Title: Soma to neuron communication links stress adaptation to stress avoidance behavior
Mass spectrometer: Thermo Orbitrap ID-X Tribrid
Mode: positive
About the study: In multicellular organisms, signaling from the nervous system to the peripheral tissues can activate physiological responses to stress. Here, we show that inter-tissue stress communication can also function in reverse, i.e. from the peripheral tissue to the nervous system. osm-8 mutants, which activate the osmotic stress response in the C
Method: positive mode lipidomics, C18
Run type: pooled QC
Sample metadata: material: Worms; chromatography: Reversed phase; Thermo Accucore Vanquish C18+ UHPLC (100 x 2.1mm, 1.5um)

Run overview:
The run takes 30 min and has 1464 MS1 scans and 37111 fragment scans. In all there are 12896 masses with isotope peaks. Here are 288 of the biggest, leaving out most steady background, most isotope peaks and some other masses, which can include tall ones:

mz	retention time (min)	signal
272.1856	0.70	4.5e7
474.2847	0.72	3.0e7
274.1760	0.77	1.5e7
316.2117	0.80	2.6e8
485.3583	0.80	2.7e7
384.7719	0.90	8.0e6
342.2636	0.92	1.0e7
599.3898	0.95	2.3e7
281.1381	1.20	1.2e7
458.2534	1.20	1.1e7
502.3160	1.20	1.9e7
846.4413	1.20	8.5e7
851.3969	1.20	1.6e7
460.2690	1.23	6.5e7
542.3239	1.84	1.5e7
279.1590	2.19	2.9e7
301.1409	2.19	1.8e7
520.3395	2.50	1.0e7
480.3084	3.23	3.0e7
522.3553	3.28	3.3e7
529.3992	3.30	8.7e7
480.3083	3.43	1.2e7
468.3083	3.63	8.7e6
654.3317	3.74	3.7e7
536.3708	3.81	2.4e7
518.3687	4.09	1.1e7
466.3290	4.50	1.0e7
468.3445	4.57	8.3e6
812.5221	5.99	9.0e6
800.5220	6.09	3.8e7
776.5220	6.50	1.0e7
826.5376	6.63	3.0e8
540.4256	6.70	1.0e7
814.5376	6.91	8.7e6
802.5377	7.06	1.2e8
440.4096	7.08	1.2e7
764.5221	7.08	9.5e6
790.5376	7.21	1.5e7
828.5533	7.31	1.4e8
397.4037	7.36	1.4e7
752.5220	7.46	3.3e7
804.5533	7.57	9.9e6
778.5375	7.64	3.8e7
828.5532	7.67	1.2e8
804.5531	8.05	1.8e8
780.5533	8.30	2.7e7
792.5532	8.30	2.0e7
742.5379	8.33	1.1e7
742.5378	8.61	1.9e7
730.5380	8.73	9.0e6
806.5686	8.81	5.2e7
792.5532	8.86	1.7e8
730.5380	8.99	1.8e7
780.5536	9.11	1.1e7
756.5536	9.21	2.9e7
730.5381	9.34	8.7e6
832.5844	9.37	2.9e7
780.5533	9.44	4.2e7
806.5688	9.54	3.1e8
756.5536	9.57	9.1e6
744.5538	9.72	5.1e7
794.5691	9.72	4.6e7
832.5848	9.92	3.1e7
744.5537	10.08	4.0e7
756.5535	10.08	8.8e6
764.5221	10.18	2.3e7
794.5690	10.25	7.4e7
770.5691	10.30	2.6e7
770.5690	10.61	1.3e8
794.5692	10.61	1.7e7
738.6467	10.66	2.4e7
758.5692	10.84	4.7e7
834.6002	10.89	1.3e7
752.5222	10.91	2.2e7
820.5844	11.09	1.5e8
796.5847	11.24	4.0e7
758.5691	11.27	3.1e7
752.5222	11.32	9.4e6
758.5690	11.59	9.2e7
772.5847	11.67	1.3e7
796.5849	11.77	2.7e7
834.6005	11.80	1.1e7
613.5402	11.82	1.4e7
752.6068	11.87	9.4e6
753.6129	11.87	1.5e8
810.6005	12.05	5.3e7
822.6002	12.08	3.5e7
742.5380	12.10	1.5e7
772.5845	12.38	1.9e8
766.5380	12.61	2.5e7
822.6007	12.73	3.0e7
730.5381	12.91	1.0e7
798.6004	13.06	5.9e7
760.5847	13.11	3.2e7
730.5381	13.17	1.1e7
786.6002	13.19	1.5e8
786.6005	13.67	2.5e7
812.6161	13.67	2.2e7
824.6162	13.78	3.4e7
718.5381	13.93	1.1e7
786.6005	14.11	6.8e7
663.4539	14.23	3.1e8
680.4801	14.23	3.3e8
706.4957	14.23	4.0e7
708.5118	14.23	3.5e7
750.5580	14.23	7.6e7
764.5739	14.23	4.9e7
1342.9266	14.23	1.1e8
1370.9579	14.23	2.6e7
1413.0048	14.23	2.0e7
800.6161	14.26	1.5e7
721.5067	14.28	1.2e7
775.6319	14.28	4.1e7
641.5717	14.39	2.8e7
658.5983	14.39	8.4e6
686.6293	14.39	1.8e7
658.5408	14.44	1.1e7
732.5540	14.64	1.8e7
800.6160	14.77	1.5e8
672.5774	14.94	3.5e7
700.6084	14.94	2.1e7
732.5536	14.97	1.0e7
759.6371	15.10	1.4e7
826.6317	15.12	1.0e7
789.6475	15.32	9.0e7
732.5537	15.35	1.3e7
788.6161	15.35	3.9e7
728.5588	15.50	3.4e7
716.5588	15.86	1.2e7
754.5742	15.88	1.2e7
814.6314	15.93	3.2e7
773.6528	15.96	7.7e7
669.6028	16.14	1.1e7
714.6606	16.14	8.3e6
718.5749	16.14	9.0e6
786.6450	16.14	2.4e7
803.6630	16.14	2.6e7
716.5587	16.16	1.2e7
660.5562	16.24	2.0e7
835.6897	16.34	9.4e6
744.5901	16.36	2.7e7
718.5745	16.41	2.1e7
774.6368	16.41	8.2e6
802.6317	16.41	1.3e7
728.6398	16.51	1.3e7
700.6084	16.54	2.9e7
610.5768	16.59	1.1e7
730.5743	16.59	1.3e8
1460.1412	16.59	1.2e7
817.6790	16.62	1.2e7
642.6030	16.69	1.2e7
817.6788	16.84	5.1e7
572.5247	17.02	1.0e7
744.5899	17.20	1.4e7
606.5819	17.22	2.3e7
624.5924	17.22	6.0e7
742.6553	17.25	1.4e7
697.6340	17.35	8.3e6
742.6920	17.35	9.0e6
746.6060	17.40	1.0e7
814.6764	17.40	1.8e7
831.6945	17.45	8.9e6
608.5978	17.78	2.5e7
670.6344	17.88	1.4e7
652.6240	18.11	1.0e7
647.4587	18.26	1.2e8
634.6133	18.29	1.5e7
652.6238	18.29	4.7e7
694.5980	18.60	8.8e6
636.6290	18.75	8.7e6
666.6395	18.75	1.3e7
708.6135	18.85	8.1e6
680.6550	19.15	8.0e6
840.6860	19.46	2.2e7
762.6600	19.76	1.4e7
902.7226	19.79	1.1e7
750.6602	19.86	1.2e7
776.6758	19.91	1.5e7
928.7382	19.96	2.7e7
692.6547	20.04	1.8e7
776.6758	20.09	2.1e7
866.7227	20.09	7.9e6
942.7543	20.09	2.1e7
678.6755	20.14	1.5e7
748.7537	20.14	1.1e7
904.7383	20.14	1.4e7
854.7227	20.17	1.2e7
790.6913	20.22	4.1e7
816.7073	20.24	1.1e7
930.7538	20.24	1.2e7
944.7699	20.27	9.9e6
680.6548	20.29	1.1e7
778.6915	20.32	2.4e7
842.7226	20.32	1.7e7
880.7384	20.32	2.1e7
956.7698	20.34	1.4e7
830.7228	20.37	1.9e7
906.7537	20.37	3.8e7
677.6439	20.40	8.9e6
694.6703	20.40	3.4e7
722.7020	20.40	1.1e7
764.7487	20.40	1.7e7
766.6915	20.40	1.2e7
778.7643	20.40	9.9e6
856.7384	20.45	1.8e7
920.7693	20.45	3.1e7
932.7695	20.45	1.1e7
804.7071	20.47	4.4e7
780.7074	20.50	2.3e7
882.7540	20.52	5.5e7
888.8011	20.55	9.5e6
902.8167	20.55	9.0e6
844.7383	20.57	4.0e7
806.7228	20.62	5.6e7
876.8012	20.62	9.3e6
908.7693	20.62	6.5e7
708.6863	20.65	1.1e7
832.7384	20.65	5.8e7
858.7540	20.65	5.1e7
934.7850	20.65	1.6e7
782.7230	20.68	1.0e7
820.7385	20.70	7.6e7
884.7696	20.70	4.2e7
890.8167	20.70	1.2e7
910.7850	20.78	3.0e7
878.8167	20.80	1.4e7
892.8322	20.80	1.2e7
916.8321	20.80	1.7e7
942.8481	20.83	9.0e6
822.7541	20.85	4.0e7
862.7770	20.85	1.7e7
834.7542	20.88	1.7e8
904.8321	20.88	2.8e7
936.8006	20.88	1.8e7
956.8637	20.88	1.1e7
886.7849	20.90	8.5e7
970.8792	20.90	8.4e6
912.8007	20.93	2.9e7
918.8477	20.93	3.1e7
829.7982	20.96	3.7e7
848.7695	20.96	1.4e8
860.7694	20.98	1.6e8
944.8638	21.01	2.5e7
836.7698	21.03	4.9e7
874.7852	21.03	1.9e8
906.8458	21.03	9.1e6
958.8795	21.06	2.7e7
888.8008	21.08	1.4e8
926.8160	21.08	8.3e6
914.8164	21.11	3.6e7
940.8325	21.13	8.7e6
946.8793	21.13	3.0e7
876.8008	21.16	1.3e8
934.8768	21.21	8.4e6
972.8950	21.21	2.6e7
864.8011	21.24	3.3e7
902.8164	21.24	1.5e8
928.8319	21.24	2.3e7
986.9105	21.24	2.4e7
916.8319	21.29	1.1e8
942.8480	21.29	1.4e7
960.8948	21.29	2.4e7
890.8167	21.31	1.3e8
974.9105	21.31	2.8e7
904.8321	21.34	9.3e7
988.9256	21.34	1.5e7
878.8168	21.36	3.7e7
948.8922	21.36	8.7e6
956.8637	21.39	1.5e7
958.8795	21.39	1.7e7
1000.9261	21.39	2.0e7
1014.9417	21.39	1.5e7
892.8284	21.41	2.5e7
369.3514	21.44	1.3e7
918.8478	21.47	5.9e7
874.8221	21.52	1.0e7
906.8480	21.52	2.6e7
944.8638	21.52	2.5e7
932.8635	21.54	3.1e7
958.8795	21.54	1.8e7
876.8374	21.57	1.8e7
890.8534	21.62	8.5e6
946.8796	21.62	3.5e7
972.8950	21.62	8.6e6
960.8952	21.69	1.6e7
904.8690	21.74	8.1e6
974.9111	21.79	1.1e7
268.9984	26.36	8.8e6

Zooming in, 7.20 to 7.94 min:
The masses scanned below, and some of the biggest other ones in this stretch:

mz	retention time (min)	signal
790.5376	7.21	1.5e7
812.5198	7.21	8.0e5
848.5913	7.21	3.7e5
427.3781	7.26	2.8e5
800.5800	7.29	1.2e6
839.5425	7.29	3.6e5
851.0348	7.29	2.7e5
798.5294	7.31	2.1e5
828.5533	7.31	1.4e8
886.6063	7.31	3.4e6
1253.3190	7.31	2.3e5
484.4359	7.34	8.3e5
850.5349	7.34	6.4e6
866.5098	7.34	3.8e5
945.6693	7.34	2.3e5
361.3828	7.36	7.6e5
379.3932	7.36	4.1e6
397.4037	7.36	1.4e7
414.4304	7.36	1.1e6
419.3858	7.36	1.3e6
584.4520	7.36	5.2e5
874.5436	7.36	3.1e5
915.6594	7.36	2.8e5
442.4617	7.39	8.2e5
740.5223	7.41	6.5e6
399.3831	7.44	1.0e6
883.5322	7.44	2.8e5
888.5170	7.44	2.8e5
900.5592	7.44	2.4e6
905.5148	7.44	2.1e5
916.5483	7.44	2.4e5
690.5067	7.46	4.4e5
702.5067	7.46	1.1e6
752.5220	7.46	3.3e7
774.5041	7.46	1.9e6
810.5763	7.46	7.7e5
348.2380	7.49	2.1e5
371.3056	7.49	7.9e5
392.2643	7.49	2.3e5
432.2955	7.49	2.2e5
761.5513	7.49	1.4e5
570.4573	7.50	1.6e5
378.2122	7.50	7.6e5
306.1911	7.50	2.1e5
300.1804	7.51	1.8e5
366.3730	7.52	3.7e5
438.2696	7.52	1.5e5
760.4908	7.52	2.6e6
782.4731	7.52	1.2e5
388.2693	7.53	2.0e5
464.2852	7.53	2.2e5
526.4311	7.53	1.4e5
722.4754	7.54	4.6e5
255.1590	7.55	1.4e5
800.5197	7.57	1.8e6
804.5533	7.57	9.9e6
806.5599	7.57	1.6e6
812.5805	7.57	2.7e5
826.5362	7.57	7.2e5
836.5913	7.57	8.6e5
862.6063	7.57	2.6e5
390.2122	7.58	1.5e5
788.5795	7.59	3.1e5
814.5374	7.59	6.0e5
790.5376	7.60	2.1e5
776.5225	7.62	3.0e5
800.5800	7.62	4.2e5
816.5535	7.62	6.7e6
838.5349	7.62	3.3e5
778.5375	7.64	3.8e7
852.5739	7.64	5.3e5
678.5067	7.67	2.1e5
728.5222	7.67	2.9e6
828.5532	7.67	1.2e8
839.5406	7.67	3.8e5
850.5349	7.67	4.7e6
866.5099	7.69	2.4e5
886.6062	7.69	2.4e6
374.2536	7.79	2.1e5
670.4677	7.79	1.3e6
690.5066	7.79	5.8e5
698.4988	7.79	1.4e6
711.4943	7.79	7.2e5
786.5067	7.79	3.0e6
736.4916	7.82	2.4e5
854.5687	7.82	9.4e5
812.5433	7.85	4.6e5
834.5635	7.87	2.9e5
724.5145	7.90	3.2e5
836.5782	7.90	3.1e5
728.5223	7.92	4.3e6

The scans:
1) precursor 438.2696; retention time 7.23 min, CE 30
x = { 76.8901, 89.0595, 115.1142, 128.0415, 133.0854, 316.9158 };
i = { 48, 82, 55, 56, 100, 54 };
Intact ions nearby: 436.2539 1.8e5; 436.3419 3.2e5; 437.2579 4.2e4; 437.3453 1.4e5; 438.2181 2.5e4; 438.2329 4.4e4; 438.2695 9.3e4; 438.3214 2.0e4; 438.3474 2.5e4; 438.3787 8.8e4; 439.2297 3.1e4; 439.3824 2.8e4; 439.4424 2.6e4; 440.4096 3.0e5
Best ion formula, uncertain: C20H40NO9+. This ion alone may not settle the call. Some main peaks are unassigned, so the spectrum may be mixed. The spectrum may be mixed.

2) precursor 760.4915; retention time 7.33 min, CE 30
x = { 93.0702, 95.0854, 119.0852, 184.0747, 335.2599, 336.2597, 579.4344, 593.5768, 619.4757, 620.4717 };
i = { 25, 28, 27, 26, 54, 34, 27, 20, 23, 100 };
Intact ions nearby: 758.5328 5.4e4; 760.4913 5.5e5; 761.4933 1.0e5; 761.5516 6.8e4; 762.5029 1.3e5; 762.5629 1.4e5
Best ion formula, uncertain: C43H71NO8P+. A better scan would help confirm this.
Peaks:
93.0702: C7H9+
95.0854: C7H11+
119.0852: C9H11+
184.0747: C12H10NO+
335.2599: C24H33N+•

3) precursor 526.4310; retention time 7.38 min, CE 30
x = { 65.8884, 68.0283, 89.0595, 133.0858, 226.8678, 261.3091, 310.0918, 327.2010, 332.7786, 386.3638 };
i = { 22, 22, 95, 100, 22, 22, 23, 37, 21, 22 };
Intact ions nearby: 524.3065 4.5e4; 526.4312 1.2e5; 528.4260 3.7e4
Ion C27H60NO8+, likely [M+NH4]+ of C27H56O8; structure open. A better scan would help confirm this.
Candidates for C27H56O8 [M+NH4]+, with the chance of each:
CCCCCCCCCCCCCOCCOCCOCCOCCOCCOCCOCCO: 0.21
CCCCCCCCCCCC(C)OCCOCCOCCOCCOCCOCCOCCO (in silico): 0.05
not listed: 0.74
Peaks:
327.2010: C14H31O8+

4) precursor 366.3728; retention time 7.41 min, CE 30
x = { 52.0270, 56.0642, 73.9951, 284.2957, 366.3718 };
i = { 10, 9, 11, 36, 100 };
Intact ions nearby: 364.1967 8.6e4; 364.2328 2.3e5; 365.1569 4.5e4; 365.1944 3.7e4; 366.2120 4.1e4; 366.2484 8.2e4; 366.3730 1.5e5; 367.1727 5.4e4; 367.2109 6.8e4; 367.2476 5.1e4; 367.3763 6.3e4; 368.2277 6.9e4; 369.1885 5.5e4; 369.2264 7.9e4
The ion is C24H48NO+. A better scan would help confirm this. The spectrum may be mixed.

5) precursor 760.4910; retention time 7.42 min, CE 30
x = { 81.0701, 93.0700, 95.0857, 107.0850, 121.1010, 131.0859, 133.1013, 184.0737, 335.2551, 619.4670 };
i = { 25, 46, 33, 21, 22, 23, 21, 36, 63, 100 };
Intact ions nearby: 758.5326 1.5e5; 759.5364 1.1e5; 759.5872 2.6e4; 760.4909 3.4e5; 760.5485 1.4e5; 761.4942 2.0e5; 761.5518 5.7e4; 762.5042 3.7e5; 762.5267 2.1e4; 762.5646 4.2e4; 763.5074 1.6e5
The ion is C43H71NO8P+.
Peaks:
81.0701: C6H9+
93.0700: C7H9+
95.0857: C7H11+
107.0850: C8H11+
121.1010: C9H13+
131.0859: C10H11+
133.1013: C10H13+
184.0737: C5H15NO4P+

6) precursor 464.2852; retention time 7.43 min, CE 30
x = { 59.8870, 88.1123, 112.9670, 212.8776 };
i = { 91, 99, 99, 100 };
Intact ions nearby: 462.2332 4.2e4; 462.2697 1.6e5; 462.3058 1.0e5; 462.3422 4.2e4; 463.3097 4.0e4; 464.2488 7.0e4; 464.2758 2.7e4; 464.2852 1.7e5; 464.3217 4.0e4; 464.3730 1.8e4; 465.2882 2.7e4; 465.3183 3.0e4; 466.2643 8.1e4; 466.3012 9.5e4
Best ion formula, uncertain: C22H42NO9+. This ion alone may not settle the call. Some main peaks are unassigned, so the spectrum may be mixed.

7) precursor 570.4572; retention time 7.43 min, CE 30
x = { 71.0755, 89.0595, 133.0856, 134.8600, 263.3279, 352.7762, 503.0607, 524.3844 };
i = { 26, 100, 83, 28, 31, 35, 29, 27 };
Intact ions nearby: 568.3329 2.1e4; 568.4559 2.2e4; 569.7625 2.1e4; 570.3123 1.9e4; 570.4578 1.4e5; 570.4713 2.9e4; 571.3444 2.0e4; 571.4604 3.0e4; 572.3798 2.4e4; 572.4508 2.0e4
Ion C29H64NO9+, likely [M+NH4]+ of C29H60O9; structure open. Class: Organooxygen compounds. A better scan would help confirm this.
Candidates for C29H60O9 [M+NH4]+, with the chance of each:
CCCCCCCCCCCCCOCCOCCOCCOCCOCCOCCOCCOCCO: 0.29
CC(C)CCCCCCCCCCOCCOCCOCCOCCOCCOCCOCCOCCO: 0.04
CCCCCCCCCCCCOCC(C)OCCOCCOCCOCCOCCOCCOCCO: 0.03
not listed: 0.64
Peaks:
89.0595: C4H9O2+
133.0856: C6H13O3+

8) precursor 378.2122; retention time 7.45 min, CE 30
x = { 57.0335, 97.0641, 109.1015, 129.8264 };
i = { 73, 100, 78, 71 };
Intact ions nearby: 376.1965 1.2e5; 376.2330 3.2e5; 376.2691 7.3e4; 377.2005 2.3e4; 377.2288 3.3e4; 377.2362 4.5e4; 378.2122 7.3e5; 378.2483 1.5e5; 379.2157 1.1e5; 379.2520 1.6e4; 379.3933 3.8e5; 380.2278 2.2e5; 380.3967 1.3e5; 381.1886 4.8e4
Ion C17H32NO8+, likely [M+NH4]+ of C17H28O8; structure open. A better scan would help confirm this.
Candidates for C17H28O8 [M+NH4]+, with the chance of each:
C(OCC(COCC1CO1)(COCC1CO1)COCC1CO1)C1CO1: 0.34
CCC(=O)OCC(COC(=O)CC)(COC(=O)CC)COC(=O)CC: 0.05
not listed: 0.61
Peaks:
57.0335: C3H5O+
97.0641: C6H9O+
109.1015: C8H13+

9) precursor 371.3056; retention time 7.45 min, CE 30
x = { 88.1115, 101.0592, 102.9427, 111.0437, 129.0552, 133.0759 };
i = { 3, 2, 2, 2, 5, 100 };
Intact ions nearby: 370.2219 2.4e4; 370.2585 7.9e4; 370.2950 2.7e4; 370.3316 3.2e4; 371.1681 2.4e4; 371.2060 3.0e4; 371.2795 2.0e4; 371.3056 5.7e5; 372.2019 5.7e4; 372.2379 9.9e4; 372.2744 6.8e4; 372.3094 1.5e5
Ion C24H39N2O+, likely [M+H]+ of C24H38N2O; structure open.
Peaks:
133.0759: C8H9N2+

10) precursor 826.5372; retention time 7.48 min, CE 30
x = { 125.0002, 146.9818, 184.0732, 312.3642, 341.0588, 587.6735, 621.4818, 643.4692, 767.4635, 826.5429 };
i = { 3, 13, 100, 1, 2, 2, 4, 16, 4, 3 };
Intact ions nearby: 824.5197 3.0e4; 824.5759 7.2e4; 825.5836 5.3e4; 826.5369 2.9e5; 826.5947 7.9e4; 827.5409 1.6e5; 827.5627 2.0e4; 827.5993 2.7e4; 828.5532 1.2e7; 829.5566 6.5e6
The ion is C46H78NNaO8P+. Class: Glycerophospholipids. A better scan would help confirm this.
Peaks:
146.9818: C2H5NaO4P+
826.5429: C46H78NNaO8P+ (precursor)

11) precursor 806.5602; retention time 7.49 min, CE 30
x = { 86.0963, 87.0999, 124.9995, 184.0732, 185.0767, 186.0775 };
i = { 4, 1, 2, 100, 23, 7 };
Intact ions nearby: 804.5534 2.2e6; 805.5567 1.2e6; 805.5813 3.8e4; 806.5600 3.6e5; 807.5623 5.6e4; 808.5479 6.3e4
Likely the lipid PC 38:7 (C46H78NO8P, [M+H]+). The selected precursor is its M+2 isotope peak.

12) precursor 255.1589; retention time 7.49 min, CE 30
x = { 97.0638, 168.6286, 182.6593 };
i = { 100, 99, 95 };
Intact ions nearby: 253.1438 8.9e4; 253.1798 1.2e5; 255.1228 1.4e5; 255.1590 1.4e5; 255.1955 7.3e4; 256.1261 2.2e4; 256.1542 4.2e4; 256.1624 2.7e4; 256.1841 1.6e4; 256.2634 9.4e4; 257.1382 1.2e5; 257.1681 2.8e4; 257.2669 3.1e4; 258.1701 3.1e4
Best ion formula, uncertain: C14H23O4+. A better scan would help confirm this. Some main peaks are unassigned, so the spectrum may be mixed. The spectrum may be mixed.

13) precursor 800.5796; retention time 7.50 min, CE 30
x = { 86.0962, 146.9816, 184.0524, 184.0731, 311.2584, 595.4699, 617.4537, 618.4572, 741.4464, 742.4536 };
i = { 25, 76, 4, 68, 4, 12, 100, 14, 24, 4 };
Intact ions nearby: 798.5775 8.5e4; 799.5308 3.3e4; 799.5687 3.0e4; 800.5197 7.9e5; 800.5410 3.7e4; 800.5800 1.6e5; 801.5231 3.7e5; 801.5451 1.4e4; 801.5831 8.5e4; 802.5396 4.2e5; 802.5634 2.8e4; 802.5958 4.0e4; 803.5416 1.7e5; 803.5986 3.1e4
Ion C44H83NO9P+, likely [M+H]+ of C44H82NO9P; structure open. Class: Glycerophospholipids. The spectrum may be mixed.
Peaks:
86.0962: C5H12N+
184.0731: C5H15NO4P+
311.2584: C19H35O3+
595.4699: C32H68O7P+
617.4537: C34H66O7P+

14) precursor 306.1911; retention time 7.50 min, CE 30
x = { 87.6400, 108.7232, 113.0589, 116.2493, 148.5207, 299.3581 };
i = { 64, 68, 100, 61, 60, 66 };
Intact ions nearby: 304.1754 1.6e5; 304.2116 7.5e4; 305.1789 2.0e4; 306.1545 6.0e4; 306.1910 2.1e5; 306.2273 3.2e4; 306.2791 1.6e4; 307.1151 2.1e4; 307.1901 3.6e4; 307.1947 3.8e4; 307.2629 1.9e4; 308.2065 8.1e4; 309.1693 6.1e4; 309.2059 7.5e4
Best ion formula, uncertain: C14H28NO6+. A better scan would help confirm this. Some main peaks are unassigned, so the spectrum may be mixed.

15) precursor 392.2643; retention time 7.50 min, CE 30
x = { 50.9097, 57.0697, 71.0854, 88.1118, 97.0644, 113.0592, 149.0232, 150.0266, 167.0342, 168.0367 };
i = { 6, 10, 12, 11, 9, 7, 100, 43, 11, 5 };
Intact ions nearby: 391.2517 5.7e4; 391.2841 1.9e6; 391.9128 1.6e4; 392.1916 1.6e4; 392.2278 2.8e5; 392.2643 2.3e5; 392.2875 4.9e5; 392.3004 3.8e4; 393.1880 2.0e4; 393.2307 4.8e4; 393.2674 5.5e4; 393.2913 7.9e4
Best ion formula, uncertain: C19H38NO7+. This ion alone may not settle the call. The spectrum may be mixed.
Peaks:
57.0697: C4H9+
71.0854: C5H11+
88.1118: C5H14N+
97.0644: C6H9O+
113.0592: C6H9O2+
149.0232: C8H5O3+
167.0342: C8H7O4+

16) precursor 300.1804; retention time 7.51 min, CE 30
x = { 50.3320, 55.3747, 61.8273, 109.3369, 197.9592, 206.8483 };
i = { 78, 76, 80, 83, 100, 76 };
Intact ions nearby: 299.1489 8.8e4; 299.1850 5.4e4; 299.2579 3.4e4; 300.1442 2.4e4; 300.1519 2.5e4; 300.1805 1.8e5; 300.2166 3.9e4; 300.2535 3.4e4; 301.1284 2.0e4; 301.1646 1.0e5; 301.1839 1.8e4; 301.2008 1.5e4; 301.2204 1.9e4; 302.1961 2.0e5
Best ion formula, uncertain: C15H26NO5+. A better scan would help confirm this. Some main peaks are unassigned, so the spectrum may be mixed.

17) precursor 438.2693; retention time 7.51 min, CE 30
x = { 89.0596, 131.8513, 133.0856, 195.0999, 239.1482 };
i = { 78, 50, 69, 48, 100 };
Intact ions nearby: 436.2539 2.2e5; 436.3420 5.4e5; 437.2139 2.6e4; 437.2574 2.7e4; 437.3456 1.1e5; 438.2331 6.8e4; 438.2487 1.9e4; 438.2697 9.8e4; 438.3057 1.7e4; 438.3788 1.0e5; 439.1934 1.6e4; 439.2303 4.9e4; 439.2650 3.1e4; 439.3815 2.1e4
Best ion formula, uncertain: C20H40NO9+. This ion alone may not settle the call. The spectrum may be mixed.
Peaks:
89.0596: C4H9O2+
133.0856: C6H13O3+
239.1482: C10H23O6+

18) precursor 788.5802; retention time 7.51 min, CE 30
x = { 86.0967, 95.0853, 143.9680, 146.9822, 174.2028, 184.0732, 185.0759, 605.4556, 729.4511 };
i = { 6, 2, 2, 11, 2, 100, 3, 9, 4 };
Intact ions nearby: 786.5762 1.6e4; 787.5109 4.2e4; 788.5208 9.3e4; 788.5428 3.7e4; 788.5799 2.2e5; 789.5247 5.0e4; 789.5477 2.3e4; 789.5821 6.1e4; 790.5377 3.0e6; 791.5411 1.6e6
Likely the lipid PS O-37:2 (C43H82NO9P, [M+H]+).
Peaks:
86.0967: C5H12N+
184.0732: C5H15NO4P+

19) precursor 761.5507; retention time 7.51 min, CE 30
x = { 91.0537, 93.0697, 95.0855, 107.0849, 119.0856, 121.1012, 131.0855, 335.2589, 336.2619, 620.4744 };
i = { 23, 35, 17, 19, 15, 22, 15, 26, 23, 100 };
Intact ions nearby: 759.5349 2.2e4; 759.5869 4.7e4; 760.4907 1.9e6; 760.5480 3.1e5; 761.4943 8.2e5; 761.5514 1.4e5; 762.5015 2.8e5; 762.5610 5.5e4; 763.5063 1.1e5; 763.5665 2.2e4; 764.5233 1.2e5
Low-mass fragments fit 131.0855 C10H11+, 121.1012 C9H13+, 119.0856 C9H11+, 107.0849 C8H11+, 95.0855 C7H11+, 93.0697 C7H9+, 91.0537 C7H7+. Possible markers: 91.0537 (benzyl or tropylium). No confident formula. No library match. The spectrum may be mixed.

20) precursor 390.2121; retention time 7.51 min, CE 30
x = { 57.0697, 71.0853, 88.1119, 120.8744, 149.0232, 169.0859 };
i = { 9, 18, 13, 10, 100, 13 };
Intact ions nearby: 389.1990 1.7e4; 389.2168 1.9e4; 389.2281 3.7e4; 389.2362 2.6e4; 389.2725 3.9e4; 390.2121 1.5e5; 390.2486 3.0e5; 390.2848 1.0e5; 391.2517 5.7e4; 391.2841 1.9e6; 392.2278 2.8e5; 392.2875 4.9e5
Low-mass fragments fit 169.0859 C9H13O3+, 88.1119 C5H14N+, 71.0853 C5H11+, 57.0697 C4H9+. No confident formula. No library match. The spectrum may be mixed.

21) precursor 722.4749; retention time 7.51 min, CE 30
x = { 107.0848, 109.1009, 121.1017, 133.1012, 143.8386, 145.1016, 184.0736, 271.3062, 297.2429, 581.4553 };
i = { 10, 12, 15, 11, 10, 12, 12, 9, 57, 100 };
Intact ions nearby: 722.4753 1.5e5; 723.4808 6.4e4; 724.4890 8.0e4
The ion is C40H69NO8P+.
Peaks:
107.0848: C8H11+
109.1009: C8H13+
121.1017: C9H13+
133.1012: C10H13+
145.1016: C11H13+
184.0736: C5H15NO4P+
297.2429: C18H33O3+
581.4553: C38H61O4+

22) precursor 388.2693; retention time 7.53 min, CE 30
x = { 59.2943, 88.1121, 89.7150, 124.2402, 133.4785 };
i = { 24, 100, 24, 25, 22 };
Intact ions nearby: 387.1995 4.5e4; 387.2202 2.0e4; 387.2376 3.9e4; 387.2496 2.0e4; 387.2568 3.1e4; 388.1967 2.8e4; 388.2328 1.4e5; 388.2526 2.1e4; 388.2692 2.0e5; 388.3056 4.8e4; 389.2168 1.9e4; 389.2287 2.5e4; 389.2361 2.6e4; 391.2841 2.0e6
Best ion formula, uncertain: C20H38NO6+. A better scan would help confirm this. The spectrum may be mixed.
Peaks:
88.1121: C5H14N+

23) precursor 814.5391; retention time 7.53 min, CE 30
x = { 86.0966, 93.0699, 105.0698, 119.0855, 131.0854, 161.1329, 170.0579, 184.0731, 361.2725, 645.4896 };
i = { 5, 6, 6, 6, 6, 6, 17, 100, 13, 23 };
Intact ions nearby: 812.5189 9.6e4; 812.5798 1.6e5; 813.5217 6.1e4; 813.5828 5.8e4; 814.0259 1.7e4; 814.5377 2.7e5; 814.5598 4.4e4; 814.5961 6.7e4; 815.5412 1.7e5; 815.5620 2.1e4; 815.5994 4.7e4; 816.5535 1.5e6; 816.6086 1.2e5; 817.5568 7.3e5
Ion C47H77NO8P+, likely [M+H]+ of C47H76NO8P; structure open. Class: Glycerophospholipids.
Peaks:
86.0966: C5H12N+
93.0699: C7H9+
105.0698: C8H9+
119.0855: C9H11+
131.0854: C10H11+
161.1329: C12H17+
170.0579: C4H13NO4P+
184.0731: C5H15NO4P+
361.2725: C23H37O3+
645.4896: C46H63NO+•

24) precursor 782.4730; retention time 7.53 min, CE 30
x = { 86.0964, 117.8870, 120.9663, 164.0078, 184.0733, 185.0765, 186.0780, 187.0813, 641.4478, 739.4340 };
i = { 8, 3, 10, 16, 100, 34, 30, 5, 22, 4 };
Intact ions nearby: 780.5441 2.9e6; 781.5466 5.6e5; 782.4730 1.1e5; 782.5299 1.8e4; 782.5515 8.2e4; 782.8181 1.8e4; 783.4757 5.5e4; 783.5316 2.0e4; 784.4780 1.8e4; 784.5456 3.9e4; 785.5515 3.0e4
The ion is C43H70NNaO8P+. Class: Glycerophospholipids. This ion alone may not settle the call.
Peaks:
86.0964: C5H12N+
164.0078: C2H8NNaO4P+

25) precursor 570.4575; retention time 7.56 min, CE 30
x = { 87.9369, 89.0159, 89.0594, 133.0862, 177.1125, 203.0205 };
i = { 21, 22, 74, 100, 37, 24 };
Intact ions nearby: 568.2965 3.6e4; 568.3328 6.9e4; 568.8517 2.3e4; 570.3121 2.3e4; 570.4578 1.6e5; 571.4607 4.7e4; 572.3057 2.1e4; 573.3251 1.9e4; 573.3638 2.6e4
Ion C29H64NO9+, likely [M+NH4]+ of C29H60O9; structure open. Class: Organooxygen compounds.
Candidates for C29H60O9 [M+NH4]+, with the chance of each:
CCCCCCCCCCCC(C)OCCOCCOCCOCCOCCOCCOCCOCCO: 0.26
CCCCCCCCCCCCCOCCOCCOCCOCCOCCOCCOCCOCCO: 0.14
CCCCCCCCCCC(CC)OCCOCCOCCOCCOCCOCCOCCOCCO (in silico): 0.04
CCCCCCC(CCCCCC)OCCOCCOCCOCCOCCOCCOCCOCCO (in silico): 0.03
not listed: 0.53
Peaks:
89.0594: C4H9O2+
133.0862: C6H13O3+
177.1125: C8H17O4+

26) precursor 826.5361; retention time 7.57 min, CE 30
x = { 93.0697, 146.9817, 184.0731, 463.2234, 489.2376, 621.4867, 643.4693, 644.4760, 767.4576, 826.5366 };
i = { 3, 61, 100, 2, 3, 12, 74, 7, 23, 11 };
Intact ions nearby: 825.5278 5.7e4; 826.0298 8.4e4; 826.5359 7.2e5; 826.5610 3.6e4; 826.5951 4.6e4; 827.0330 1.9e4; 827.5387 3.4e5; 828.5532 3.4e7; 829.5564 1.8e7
The ion is C46H78NNaO8P+. Class: Glycerophospholipids.
Peaks:
146.9817: C2H5NaO4P+
621.4867: C41H65O4+
644.4760: C37H68NNaO4P+
826.5366: C46H78NNaO8P+ (precursor)

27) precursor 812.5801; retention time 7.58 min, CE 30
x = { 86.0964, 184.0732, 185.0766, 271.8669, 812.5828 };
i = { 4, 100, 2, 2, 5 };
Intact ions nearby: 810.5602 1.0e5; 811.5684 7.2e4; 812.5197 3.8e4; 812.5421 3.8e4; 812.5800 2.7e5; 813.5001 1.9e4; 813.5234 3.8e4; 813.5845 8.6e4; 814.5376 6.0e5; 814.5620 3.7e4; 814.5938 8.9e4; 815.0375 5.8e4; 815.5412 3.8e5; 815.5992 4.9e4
Best ion formula, uncertain: C45H83NO9P+.
Peaks:
86.0964: C5H12N+
184.0732: C5H15NO4P+
812.5828: C45H83NO9P+ (precursor)

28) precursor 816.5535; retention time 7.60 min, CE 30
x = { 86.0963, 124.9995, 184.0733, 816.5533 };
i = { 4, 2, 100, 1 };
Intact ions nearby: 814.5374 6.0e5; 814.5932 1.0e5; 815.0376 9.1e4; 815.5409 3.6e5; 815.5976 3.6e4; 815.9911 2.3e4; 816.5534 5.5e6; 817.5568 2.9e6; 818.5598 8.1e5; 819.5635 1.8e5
Best ion formula, uncertain: C47H79NO8P+.
Peaks:
184.0733: C5H15NO4P+
816.5533: C47H79NO8P+ (precursor)

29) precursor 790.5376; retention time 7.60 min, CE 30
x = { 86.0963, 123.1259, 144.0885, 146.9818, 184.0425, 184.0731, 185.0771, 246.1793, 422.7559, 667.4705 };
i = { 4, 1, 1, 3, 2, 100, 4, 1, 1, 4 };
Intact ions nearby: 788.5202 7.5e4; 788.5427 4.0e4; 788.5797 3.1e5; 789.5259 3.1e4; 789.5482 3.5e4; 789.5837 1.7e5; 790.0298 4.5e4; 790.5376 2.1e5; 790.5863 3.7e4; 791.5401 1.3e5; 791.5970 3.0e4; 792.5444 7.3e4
Best ion formula, uncertain: C45H77NO8P+.
Peaks:
184.0731: C5H15NO4P+

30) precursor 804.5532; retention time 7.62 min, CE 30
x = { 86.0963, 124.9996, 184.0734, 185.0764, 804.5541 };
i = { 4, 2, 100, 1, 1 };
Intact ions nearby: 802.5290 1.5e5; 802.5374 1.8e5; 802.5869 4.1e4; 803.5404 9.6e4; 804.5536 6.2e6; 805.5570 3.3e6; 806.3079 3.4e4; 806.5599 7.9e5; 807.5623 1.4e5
Lipid PC 38:7 (C46H78NO8P, [M+H]+); chains and positions are not fixed.
Peaks:
184.0734: C5H15NO4P+
804.5541: C46H79NO8P+ (precursor)

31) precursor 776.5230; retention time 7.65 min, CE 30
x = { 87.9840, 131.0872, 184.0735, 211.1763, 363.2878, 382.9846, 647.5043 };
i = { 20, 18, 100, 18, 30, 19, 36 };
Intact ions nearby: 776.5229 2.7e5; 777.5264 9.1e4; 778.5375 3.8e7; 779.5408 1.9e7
phosphatidylcholine; PC 36:7; C44H74NO8P; [M+H]+.
Peaks:
184.0735: C5H15NO4P+
363.2878: C23H39O3+
647.5043: C39H70NO4P+•

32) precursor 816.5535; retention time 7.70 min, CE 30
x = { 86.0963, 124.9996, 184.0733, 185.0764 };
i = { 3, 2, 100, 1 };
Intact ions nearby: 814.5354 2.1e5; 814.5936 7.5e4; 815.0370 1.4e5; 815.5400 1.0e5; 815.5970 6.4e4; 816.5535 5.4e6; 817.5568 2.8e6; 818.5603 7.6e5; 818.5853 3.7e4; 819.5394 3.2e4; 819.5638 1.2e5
Best ion formula, uncertain: C47H79NO8P+.
Peaks:
184.0733: C5H15NO4P+

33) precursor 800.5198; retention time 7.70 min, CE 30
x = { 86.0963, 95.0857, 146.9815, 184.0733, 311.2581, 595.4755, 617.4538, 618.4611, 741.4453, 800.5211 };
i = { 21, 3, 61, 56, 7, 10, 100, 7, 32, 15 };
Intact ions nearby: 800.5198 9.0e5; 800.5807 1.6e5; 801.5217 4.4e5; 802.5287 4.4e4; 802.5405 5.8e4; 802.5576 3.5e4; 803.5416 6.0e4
Ion C44H76NNaO8P+, likely [M+Na]+ of C44H76NO8P; structure open. Class: Glycerophospholipids.
Peaks:
86.0963: C5H12N+
146.9815: C2H5NaO4P+
311.2581: C19H35O3+
618.4611: C35H66NNaO4P+
741.4453: C41H67NaO8P+
800.5211: C44H76NNaO8P+ (precursor)

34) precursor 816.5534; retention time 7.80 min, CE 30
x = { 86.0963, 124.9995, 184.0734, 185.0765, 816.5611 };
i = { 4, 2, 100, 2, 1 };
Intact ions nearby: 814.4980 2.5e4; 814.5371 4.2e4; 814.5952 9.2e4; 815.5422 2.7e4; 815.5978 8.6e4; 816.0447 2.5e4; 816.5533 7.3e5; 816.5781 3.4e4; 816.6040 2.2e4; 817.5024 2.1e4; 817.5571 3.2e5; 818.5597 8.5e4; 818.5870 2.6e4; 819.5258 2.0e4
Best ion formula, uncertain: C47H79NO8P+.
Peaks:
184.0734: C5H15NO4P+
816.5611: C47H79NO8P+ (precursor)

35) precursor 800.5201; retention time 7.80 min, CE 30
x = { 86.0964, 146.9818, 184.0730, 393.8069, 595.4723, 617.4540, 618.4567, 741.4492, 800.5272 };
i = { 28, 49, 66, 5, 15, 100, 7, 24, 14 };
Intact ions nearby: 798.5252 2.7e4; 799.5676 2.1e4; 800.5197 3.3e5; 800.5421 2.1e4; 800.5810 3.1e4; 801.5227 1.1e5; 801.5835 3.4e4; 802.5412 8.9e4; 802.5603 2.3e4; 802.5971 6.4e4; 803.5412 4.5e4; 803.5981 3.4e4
Ion C44H76NNaO8P+, likely [M+Na]+ of C44H76NO8P; structure open. Class: Glycerophospholipids.
Peaks:
86.0964: C5H12N+
146.9818: C2H5NaO4P+
595.4723: C39H63O4+
800.5272: C44H76NNaO8P+ (precursor)

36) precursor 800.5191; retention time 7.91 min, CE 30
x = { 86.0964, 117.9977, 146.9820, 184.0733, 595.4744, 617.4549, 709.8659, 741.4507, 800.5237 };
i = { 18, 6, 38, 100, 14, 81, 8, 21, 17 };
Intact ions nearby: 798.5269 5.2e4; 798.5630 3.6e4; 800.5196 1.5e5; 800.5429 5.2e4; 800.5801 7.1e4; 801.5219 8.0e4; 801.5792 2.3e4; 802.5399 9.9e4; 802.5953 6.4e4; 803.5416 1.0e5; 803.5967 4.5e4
The ion is C44H76NNaO8P+. Class: Glycerophospholipids.
Peaks:
86.0964: C5H12N+
146.9820: C2H5NaO4P+
595.4744: C42H61NO+•
617.4549: C41H61O4+
800.5237: C44H76NNaO8P+ (precursor)

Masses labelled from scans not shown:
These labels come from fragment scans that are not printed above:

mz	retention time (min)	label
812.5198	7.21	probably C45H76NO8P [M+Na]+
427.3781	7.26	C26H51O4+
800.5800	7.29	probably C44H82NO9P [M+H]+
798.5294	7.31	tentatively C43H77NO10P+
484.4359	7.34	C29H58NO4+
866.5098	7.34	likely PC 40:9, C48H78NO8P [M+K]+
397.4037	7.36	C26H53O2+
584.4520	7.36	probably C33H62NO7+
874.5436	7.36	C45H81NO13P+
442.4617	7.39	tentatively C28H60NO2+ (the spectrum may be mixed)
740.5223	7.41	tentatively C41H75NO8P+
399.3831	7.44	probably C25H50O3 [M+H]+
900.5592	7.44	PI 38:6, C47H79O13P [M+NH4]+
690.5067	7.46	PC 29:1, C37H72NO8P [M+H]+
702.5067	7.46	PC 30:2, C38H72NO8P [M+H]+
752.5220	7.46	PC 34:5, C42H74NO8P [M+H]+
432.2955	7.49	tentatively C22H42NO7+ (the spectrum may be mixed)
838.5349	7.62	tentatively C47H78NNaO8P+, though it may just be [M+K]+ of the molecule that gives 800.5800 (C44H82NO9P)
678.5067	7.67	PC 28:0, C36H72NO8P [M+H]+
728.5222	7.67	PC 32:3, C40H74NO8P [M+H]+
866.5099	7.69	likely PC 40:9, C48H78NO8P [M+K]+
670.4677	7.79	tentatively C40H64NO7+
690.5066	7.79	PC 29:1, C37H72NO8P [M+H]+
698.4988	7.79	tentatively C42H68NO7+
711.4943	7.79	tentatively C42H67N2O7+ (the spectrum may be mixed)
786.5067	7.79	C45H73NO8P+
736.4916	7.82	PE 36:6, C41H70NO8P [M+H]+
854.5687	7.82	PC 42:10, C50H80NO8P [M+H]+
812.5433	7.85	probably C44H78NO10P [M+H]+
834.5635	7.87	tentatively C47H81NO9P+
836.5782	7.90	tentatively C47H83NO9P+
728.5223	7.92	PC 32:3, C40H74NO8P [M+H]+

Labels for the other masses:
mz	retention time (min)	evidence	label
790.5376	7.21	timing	probably [M+H]+ of the molecule that gives 812.5198 (C45H76NO8P)
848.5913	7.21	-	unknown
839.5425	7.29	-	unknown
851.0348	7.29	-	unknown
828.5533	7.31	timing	probably [M+H]+ of the molecule that gives 866.5098 (likely PC 40:9)
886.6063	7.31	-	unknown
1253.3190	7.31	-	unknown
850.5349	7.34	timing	probably [M+Na]+ of the molecule that gives 866.5098 (likely PC 40:9)
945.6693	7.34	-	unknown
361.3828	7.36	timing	probably [M+H-2H2O]+ of the molecule that gives 397.4037 (C26H52O2)
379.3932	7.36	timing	probably [M+H-H2O]+ of the molecule that gives 397.4037 (C26H52O2)
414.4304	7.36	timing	probably [M+NH4]+ of the molecule that gives 397.4037 (C26H52O2)
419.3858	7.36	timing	probably [M+Na]+ of the molecule that gives 397.4037 (C26H52O2)
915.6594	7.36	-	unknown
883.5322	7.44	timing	probably [M+H]+ of the molecule that gives 900.5592 (PI 38:6)
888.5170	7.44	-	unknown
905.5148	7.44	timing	probably [M+Na]+ of the molecule that gives 900.5592 (PI 38:6)
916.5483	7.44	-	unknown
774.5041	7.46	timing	probably [M+Na]+ of the molecule that gives 752.5220 (PC 34:5)
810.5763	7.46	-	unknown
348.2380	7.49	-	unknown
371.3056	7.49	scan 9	probably C24H38N2O [M+H]+
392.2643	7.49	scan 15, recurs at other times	tentatively C19H38NO7+ (the spectrum may be mixed) (perhaps background, or a peak's tail)
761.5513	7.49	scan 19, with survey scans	probably an isotope peak of 760.5480
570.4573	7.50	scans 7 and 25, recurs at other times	probably C29H60O9 [M+NH4]+ (perhaps background, or a peak's tail)
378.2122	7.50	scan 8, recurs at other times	probably C17H28O8 [M+NH4]+ (perhaps background, or a peak's tail)
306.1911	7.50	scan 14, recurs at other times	tentatively C14H28NO6+ (the spectrum may be mixed) (perhaps background, or a peak's tail)
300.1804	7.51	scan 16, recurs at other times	tentatively C15H26NO5+ (the spectrum may be mixed) (perhaps background, or a peak's tail)
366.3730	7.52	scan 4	probably C24H48NO+ (the spectrum may be mixed)
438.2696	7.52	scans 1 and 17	tentatively C20H40NO9+ (the spectrum may be mixed)
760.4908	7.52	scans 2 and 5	tentatively C43H71NO8P+
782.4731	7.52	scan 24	probably C43H70NNaO8P+
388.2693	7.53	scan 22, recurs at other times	tentatively C20H38NO6+ (the spectrum may be mixed) (perhaps background, or a peak's tail)
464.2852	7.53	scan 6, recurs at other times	tentatively C22H42NO9+ (the spectrum may be mixed) (perhaps background, or a peak's tail)
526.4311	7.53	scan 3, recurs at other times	probably C27H56O8 [M+NH4]+ (perhaps background, or a peak's tail)
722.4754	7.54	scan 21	C40H69NO8P+
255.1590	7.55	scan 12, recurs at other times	tentatively C14H23O4+ (the spectrum may be mixed) (perhaps background, or a peak's tail)
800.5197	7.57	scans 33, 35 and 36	probably C44H76NO8P [M+Na]+
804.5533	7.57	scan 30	PC 38:7, C46H78NO8P [M+H]+
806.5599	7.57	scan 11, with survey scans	probably an isotope peak of 804.5533
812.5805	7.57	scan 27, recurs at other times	tentatively C45H83NO9P+ (perhaps background, or a peak's tail)
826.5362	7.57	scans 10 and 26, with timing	probably [M+Na]+ of the molecule that gives 804.5533 (PC 38:7)
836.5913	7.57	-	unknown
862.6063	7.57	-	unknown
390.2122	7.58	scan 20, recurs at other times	unknown (perhaps background, or a peak's tail)
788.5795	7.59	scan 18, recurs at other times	likely PS O-37:2, C43H82NO9P [M+H]+ (perhaps background, or a peak's tail)
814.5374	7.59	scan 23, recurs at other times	probably C47H76NO8P [M+H]+ (perhaps background, or a peak's tail)
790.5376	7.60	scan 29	tentatively C45H77NO8P+
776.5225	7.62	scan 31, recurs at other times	PC 36:7, C44H74NO8P [M+H]+ (perhaps background, or a peak's tail)
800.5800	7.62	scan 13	probably C44H82NO9P [M+H]+ (the spectrum may be mixed)
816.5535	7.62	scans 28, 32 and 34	tentatively C47H79NO8P+
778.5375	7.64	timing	probably [M+H]+ of the molecule that gives 800.5197 (C44H76NO8P)
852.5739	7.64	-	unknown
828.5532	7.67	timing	probably [M+H]+ of the molecule that gives 866.5099 (likely PC 40:9)
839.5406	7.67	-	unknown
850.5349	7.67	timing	probably [M+Na]+ of the molecule that gives 866.5099 (likely PC 40:9)
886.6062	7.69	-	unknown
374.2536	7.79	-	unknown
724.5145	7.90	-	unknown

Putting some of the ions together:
- At 7.21 min, 2 masses probably come from one molecule, C45H76NO8P: 812.5198 [M+Na]+ and 790.5376 [M+H]+.
- At 7.34 min, 3 masses probably come from one molecule, likely PC 40:9 (C48H78NO8P): 866.5098 [M+K]+, 828.5533 [M+H]+ and 850.5349 [M+Na]+.
- At 7.36 min, 5 masses probably come from one molecule, C26H52O2: 397.4037 [M+H]+, 419.3858 [M+Na]+, 414.4304 [M+NH4]+, 379.3932 [M+H-H2O]+ and 361.3828 [M+H-2H2O]+.
- At 7.44 min, 3 masses probably come from one molecule, PI 38:6 (C47H79O13P): 900.5592 [M+NH4]+, 883.5322 [M+H]+ and 905.5148 [M+Na]+.
- At 7.46 min, 2 masses probably come from one molecule, PC 34:5 (C42H74NO8P): 752.5220 [M+H]+ and 774.5041 [M+Na]+.
- At 7.57 min, 2 masses probably come from one molecule, PC 38:7 (C46H78NO8P): 804.5533 [M+H]+ and 826.5362 [M+Na]+.
- At 7.57 min, 2 masses probably come from one molecule, C44H76NO8P: 800.5197 [M+Na]+ and 778.5375 [M+H]+.
- At 7.69 min, 3 masses probably come from one molecule, likely PC 40:9 (C48H78NO8P): 866.5099 [M+K]+, 828.5532 [M+H]+ and 850.5349 [M+Na]+.